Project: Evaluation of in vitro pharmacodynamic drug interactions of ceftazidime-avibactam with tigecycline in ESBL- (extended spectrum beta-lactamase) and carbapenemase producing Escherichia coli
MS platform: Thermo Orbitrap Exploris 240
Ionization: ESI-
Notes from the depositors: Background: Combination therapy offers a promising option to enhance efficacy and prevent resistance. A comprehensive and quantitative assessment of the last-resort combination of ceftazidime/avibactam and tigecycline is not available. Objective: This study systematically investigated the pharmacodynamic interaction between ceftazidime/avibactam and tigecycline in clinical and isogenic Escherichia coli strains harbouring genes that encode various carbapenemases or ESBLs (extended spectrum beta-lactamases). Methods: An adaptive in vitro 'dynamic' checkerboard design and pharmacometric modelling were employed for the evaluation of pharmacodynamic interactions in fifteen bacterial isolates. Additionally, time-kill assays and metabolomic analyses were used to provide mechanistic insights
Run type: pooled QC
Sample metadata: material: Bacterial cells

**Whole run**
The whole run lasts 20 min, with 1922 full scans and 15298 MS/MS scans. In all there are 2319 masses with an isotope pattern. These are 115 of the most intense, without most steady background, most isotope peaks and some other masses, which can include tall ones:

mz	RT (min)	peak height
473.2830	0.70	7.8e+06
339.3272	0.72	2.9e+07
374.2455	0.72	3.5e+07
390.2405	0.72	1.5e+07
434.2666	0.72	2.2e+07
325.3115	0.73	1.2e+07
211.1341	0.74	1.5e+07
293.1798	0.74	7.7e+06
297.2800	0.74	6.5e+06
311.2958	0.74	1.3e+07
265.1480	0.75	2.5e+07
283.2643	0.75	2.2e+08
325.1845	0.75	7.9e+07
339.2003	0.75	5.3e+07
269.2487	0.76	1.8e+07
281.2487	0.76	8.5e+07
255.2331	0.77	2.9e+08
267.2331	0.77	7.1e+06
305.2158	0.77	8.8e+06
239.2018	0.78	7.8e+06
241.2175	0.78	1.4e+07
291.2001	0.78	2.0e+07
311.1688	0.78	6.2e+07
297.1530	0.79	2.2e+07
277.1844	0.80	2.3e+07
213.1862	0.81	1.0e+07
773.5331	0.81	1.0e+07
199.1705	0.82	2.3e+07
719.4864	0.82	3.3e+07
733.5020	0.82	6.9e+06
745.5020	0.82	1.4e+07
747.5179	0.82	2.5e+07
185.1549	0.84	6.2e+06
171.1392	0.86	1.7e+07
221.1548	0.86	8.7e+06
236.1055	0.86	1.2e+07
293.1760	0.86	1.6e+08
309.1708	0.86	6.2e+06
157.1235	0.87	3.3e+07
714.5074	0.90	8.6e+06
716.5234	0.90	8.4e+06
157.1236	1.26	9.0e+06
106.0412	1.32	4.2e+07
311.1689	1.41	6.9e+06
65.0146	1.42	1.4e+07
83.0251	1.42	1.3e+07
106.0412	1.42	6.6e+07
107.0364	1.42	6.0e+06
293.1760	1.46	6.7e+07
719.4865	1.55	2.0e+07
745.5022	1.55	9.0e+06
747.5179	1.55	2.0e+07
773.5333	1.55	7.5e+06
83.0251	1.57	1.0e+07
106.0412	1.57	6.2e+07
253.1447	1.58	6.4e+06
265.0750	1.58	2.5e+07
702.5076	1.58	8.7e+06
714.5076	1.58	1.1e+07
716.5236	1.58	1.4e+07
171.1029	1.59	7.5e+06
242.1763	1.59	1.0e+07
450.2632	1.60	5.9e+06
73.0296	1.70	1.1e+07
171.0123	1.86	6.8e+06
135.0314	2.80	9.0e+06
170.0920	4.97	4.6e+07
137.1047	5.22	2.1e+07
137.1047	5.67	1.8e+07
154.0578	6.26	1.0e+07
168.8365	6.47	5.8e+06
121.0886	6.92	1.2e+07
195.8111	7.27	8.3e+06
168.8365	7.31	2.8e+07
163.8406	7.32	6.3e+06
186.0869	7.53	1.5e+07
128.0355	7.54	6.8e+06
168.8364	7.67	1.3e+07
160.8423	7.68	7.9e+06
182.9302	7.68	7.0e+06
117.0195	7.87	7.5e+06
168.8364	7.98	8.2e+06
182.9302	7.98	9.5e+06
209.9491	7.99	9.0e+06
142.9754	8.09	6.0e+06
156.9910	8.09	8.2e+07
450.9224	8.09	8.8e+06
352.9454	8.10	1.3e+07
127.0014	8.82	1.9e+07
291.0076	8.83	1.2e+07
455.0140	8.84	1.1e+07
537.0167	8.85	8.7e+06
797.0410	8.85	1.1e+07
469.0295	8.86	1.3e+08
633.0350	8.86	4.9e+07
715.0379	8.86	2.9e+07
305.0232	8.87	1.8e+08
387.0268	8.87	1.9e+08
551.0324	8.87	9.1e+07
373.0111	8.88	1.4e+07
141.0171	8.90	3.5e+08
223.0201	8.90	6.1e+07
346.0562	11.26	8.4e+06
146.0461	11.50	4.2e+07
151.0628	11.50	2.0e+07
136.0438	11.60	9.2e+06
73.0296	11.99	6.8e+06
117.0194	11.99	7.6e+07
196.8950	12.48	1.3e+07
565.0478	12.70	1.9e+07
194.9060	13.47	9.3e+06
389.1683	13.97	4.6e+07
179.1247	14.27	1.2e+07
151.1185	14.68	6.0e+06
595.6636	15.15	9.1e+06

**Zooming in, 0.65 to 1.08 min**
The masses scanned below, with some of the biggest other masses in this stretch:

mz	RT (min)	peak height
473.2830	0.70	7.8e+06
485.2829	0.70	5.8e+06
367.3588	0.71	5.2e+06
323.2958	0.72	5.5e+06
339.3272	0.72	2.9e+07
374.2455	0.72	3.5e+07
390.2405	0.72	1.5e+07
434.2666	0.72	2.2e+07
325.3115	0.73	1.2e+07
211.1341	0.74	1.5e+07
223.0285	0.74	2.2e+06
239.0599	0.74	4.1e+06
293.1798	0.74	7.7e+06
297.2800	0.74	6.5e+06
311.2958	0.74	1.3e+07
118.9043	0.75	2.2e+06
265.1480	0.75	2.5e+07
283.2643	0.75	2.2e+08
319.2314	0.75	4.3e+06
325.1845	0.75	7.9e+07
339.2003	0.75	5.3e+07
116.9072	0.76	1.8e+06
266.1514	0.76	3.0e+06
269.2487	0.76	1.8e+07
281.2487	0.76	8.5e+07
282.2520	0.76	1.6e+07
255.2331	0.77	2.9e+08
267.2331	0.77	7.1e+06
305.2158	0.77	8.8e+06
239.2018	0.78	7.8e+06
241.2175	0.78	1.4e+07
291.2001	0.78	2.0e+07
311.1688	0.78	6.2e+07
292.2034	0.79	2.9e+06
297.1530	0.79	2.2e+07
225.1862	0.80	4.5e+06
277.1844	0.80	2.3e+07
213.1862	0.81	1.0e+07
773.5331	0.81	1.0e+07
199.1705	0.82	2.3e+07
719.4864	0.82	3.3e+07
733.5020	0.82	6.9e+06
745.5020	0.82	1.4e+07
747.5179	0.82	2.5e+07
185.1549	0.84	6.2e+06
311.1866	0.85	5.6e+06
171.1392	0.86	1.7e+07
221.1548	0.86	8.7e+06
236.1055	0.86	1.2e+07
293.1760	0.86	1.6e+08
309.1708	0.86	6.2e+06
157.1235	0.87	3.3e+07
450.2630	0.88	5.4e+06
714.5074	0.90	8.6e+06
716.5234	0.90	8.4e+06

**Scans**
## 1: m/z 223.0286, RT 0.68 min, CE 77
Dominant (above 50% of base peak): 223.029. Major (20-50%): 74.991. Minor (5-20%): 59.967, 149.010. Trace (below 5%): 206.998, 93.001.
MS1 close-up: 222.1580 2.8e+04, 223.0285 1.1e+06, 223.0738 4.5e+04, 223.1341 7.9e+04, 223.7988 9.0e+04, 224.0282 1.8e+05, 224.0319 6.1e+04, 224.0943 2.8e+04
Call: Level 4: C7H11O6S-.
Fragment ions: 74.991: C2H3OS- | 93.001: C2H5O2S- | 149.010: C4H5O6- | 206.998: C6H7O6S- | 223.029: C7H11O6S- (precursor)

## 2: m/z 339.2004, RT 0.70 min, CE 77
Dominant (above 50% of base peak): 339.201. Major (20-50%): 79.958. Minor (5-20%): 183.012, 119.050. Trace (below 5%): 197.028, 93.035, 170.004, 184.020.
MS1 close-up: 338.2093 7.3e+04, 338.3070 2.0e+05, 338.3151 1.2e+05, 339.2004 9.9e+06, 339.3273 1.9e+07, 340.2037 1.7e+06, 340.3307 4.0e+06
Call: Reads as calcium adduct ion (CaC13H35N2O3S-). The spectrum may be mixed.

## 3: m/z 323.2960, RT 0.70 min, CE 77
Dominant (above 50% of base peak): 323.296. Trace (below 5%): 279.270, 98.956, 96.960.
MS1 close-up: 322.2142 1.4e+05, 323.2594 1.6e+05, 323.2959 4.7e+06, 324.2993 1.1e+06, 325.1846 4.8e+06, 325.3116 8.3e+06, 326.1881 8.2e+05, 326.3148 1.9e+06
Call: Likely formula C21H40O2 ([M-H]-, ion C21H39O2-).
Fragment ions: 279.270: C19H35O- | 323.296: C21H39O2- (precursor)

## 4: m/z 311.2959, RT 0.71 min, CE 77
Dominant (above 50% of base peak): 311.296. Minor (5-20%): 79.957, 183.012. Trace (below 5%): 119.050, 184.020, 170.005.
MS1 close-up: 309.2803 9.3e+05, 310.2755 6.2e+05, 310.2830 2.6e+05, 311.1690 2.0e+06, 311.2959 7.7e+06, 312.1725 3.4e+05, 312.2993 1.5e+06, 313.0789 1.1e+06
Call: Likely formula C20H40O2 ([M-H]-, ion C20H39O2-).

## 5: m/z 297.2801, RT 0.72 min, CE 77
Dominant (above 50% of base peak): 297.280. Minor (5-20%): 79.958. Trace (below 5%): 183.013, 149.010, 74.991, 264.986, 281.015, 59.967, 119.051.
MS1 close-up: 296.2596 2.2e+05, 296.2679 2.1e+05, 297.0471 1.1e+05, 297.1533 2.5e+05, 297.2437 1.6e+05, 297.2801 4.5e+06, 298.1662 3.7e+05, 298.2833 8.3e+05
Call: Composition C19H37O2-; not identified further.

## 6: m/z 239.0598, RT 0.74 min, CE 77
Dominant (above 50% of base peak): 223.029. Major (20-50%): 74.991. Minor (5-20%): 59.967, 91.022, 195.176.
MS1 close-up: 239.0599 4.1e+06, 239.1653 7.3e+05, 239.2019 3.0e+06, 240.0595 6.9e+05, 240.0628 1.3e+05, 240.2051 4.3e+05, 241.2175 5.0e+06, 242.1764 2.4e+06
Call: Formula only (level 4): C8H16O6S, [M-H]-.
Fragment ions: 74.991: C2H3OS- | 91.022: C3H7OS- | 223.029: C7H11O6S-

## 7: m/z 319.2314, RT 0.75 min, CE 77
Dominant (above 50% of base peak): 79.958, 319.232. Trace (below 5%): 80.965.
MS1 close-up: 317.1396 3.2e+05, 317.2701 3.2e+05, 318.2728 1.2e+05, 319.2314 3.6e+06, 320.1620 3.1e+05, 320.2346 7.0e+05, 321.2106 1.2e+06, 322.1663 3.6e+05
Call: Likely formula C17H36O3S ([M-H]-, ion C17H35O3S-).
Fragment ions: 80.965: HO3S- | 319.232: C17H35O3S- (precursor)
Possible structures for C17H36O3S [M-H]- (probability): heptadecane-1-sulfonic acid, CCCCCCCCCCCCCCCCCS(=O)(=O)O (0.10) | none of these (0.90)

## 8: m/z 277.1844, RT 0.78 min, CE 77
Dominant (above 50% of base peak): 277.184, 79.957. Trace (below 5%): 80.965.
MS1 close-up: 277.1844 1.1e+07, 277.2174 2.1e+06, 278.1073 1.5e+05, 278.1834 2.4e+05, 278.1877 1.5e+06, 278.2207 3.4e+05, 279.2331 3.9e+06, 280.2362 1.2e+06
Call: Likely formula C14H30O3S ([M-H]-, ion C14H29O3S-).
Possible structures for C14H30O3S [M-H]- (probability): tetradecane-1-sulfonic acid, CCCCCCCCCCCCCCS(=O)(=O)O (0.46) | tetradecane-6-sulfonic acid, CCCCCCCCC(CCCCC)S(=O)(=O)O (0.03) | tetradecane-5-sulfonic acid, CCCCCCCCCC(CCCC)S(=O)(=O)O (0.03) | none of these (0.48)

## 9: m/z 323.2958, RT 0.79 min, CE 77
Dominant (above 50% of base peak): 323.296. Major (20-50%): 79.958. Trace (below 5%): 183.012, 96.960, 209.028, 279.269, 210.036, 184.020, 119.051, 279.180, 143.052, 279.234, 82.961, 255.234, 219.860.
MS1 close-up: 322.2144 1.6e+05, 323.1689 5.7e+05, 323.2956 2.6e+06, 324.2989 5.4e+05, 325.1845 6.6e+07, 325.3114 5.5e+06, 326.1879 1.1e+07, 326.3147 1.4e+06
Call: Likely formula C21H40O2 ([M-H]-, ion C21H39O2-).

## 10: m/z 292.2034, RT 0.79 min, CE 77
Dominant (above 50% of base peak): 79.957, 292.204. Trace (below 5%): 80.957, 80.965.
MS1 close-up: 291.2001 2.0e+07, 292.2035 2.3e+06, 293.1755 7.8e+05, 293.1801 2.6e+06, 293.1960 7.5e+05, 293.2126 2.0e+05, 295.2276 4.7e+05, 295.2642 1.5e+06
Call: Likely formula C15H32O3S ([M-H]-, ion C15H31O3S-). Class: Organic sulfonic acids and derivatives. The selected precursor is its M+1 isotope peak.

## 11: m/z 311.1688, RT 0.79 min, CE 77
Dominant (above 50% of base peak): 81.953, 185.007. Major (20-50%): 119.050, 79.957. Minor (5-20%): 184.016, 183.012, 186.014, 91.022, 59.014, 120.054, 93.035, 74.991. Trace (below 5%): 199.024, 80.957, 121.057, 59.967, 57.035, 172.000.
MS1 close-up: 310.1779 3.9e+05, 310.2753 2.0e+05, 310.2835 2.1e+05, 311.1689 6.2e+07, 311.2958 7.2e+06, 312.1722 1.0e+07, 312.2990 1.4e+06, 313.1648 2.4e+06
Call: Composition C17H27O3S-; not identified further. A better scan would help confirm this. Some main peaks are unassigned, so the spectrum may be mixed.

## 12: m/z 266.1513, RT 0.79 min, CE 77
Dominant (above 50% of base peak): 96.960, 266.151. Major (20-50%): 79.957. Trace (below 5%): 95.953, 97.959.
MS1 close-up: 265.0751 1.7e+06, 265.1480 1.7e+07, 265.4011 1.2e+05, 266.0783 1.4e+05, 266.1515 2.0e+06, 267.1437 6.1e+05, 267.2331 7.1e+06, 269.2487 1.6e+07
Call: [M-H]- of C12H26O4S; probably Dodecyl sulfate, CCCCCCCCCCCCOS(=O)(=O)O or a near isomer. The selected precursor is its M+1 isotope peak.

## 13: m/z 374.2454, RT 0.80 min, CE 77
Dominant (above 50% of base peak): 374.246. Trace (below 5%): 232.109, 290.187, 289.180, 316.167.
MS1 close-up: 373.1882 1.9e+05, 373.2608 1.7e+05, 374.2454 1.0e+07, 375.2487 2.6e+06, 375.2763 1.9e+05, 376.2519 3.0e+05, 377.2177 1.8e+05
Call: Tentatively CC(C)(C)C(=O)Nc1cc(NC(=O)C(C)(C)C)cc(NC(=O)C(C)(C)C)c1 (C21H33N3O3, [M-H]-).
Fragment ions: 232.109: C12H14N3O2- | 289.180: C16H23N3O2-• | 290.187: C16H24N3O2- | 316.167: C17H22N3O3- | 374.246: C21H32N3O3- (precursor)
Possible structures for C21H33N3O3 [M-H]- (probability): CC(C)(C)C(=O)Nc1cc(NC(=O)C(C)(C)C)cc(NC(=O)C(C)(C)C)c1 (0.55) | none of these (0.45)

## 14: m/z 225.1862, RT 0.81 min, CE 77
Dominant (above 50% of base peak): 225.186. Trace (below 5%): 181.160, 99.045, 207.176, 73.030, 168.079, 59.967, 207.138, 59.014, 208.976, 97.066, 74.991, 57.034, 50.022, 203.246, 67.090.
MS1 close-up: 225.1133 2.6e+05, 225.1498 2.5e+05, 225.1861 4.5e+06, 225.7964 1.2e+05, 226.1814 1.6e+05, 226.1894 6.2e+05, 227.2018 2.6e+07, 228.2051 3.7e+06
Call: Composition C14H25O2-; not identified further. May be an in-source fragment.
Fragment ions: 57.034: C3H5O- | 59.014: C2H3O2- | 73.030: C3H5O2- | 97.066: C6H9O- | 99.045: C5H7O2- | 181.160: C12H21O- | 207.176: C14H23O- | 225.186: C14H25O2- (precursor)

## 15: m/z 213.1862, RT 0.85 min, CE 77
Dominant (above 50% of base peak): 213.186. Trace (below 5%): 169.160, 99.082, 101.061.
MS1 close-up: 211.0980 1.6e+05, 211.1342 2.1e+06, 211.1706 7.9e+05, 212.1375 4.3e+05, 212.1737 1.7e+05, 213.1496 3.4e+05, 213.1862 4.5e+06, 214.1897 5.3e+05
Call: Likely formula C13H26O2 ([M-H]-, ion C13H25O2-).
Fragment ions: 99.082: C6H11O- | 101.061: C5H9O2- | 169.160: C11H21O- | 213.186: C13H25O2- (precursor)

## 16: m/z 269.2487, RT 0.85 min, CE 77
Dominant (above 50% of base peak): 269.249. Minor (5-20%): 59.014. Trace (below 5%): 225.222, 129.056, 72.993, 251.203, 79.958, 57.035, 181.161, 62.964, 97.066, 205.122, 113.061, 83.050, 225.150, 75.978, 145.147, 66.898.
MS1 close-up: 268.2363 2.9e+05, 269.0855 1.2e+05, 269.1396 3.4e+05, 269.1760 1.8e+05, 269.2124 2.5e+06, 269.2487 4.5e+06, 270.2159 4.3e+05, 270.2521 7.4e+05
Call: Composition C17H33O2-; not identified further. May be an in-source fragment.
Fragment ions: 57.035: C3H5O- | 59.014: C2H3O2- | 83.050: C5H7O- | 97.066: C6H9O- | 113.061: C6H9O2- | 181.161: C12H21O- | 225.222: C15H29O- | 269.249: C17H33O2- (precursor)

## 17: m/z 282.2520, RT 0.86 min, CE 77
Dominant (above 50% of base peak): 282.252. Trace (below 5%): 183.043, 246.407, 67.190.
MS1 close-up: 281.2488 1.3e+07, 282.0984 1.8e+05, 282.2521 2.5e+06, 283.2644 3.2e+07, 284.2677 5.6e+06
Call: Tentative composition C18H33O2-. The selected precursor is its M+1 isotope peak.

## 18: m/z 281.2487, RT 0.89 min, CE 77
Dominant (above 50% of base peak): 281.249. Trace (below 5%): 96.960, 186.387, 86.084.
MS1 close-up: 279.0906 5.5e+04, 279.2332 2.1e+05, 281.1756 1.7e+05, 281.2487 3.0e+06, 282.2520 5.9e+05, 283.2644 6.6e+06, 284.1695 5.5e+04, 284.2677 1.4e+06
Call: Composition C18H33O2-; not identified further. A better scan would help confirm this.

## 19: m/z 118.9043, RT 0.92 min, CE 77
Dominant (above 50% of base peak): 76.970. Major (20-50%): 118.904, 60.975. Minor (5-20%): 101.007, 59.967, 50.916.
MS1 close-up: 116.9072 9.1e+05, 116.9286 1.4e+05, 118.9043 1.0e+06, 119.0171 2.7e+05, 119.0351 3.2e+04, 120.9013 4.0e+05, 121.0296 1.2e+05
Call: Likely inorganic or metal-containing ion.

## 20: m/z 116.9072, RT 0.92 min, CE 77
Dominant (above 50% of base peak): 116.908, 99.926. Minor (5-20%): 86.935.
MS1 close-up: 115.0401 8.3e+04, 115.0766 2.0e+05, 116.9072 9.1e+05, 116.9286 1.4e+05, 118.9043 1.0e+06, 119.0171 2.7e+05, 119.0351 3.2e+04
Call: Composition CCl3-; not identified further. A better scan would help confirm this.

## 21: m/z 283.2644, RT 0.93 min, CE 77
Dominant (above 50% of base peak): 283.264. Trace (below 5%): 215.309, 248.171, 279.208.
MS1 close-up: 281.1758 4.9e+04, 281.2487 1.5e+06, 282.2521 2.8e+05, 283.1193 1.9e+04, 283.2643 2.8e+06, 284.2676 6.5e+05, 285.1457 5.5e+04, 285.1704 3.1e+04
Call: Composition C18H35O2-; not identified further. A better scan would help confirm this.

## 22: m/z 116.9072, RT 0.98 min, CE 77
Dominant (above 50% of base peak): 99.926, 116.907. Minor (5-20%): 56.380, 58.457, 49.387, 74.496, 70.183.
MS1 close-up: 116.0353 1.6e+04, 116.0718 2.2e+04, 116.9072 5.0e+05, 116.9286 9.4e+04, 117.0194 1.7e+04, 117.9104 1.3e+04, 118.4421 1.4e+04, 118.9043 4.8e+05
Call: Composition CCl3-; not identified further. A better scan would help confirm this.

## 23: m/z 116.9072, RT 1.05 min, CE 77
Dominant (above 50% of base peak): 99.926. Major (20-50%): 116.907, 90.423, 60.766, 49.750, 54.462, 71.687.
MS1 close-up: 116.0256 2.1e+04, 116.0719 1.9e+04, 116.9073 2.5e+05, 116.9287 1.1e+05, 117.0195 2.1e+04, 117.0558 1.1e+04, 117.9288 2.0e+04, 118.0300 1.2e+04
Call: Composition CCl3-; not identified further. A better scan would help confirm this.

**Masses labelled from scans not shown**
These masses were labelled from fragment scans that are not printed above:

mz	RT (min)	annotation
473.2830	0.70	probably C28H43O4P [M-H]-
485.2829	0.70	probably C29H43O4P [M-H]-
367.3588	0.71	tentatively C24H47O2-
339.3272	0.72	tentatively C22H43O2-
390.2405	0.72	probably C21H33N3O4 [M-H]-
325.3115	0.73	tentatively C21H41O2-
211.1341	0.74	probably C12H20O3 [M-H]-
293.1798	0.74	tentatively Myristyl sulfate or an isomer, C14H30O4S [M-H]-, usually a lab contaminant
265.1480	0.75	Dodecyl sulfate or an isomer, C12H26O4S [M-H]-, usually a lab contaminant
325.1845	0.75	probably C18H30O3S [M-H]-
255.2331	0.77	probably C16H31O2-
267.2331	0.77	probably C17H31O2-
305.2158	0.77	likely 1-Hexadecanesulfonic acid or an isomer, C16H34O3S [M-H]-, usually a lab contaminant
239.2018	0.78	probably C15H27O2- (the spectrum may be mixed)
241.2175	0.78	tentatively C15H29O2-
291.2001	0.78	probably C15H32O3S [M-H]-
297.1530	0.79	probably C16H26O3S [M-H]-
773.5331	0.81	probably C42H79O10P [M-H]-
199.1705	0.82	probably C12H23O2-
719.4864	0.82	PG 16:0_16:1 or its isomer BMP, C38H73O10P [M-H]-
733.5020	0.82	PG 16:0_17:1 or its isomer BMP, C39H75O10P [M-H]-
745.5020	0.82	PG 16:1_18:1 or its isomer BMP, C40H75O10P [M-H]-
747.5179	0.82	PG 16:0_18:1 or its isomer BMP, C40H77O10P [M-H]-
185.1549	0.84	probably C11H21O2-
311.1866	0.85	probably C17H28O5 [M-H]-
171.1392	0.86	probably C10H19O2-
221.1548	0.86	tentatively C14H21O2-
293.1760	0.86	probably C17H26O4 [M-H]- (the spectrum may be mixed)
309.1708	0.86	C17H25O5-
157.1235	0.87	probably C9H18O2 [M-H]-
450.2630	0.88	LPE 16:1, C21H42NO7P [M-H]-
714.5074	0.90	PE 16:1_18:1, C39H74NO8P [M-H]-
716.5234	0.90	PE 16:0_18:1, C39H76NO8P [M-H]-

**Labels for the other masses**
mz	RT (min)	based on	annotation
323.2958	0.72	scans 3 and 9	probably C21H40O2 [M-H]-
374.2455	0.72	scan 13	tentatively CC(C)(C)C(=O)Nc1cc(NC(=O)C(C)(C)C)cc(NC(=O)C(C)(C)C)c1, C21H33N3O3 [M-H]-, usually a lab contaminant
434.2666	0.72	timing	probably [M+CH3COO]- of the molecule that gives 374.2455 (C21H33N3O3), usually a lab contaminant
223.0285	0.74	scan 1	C7H11O6S-
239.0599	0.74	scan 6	probably C8H16O6S [M-H]-
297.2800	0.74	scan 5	probably C19H37O2-
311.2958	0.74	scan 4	probably C20H40O2 [M-H]-
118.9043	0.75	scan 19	probably an inorganic or metal-containing ion
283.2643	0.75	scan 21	probably C18H35O2-
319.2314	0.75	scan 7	probably C17H36O3S [M-H]-
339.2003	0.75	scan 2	probably a calcium adduct ion
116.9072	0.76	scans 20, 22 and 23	probably CCl3-
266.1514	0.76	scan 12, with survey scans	probably an isotope peak of 265.1480
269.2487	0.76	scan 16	C17H33O2-
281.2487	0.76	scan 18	probably C18H33O2-
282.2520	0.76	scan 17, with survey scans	probably an isotope peak of 281.2487
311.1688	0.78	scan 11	probably C17H27O3S- (the spectrum may be mixed)
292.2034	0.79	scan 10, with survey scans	probably an isotope peak of 291.2001
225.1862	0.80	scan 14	C14H25O2-
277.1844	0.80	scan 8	probably C14H30O3S [M-H]-
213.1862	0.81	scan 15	probably C13H26O2 [M-H]-
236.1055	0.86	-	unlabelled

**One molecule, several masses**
- At 0.72 min, 2 masses probably come from one molecule, tentatively CC(C)(C)C(=O)Nc1cc(NC(=O)C(C)(C)C)cc(NC(=O)C(C)(C)C)c1 (C21H33N3O3), usually a lab contaminant: 374.2455 [M-H]- and 434.2666 [M+CH3COO]-.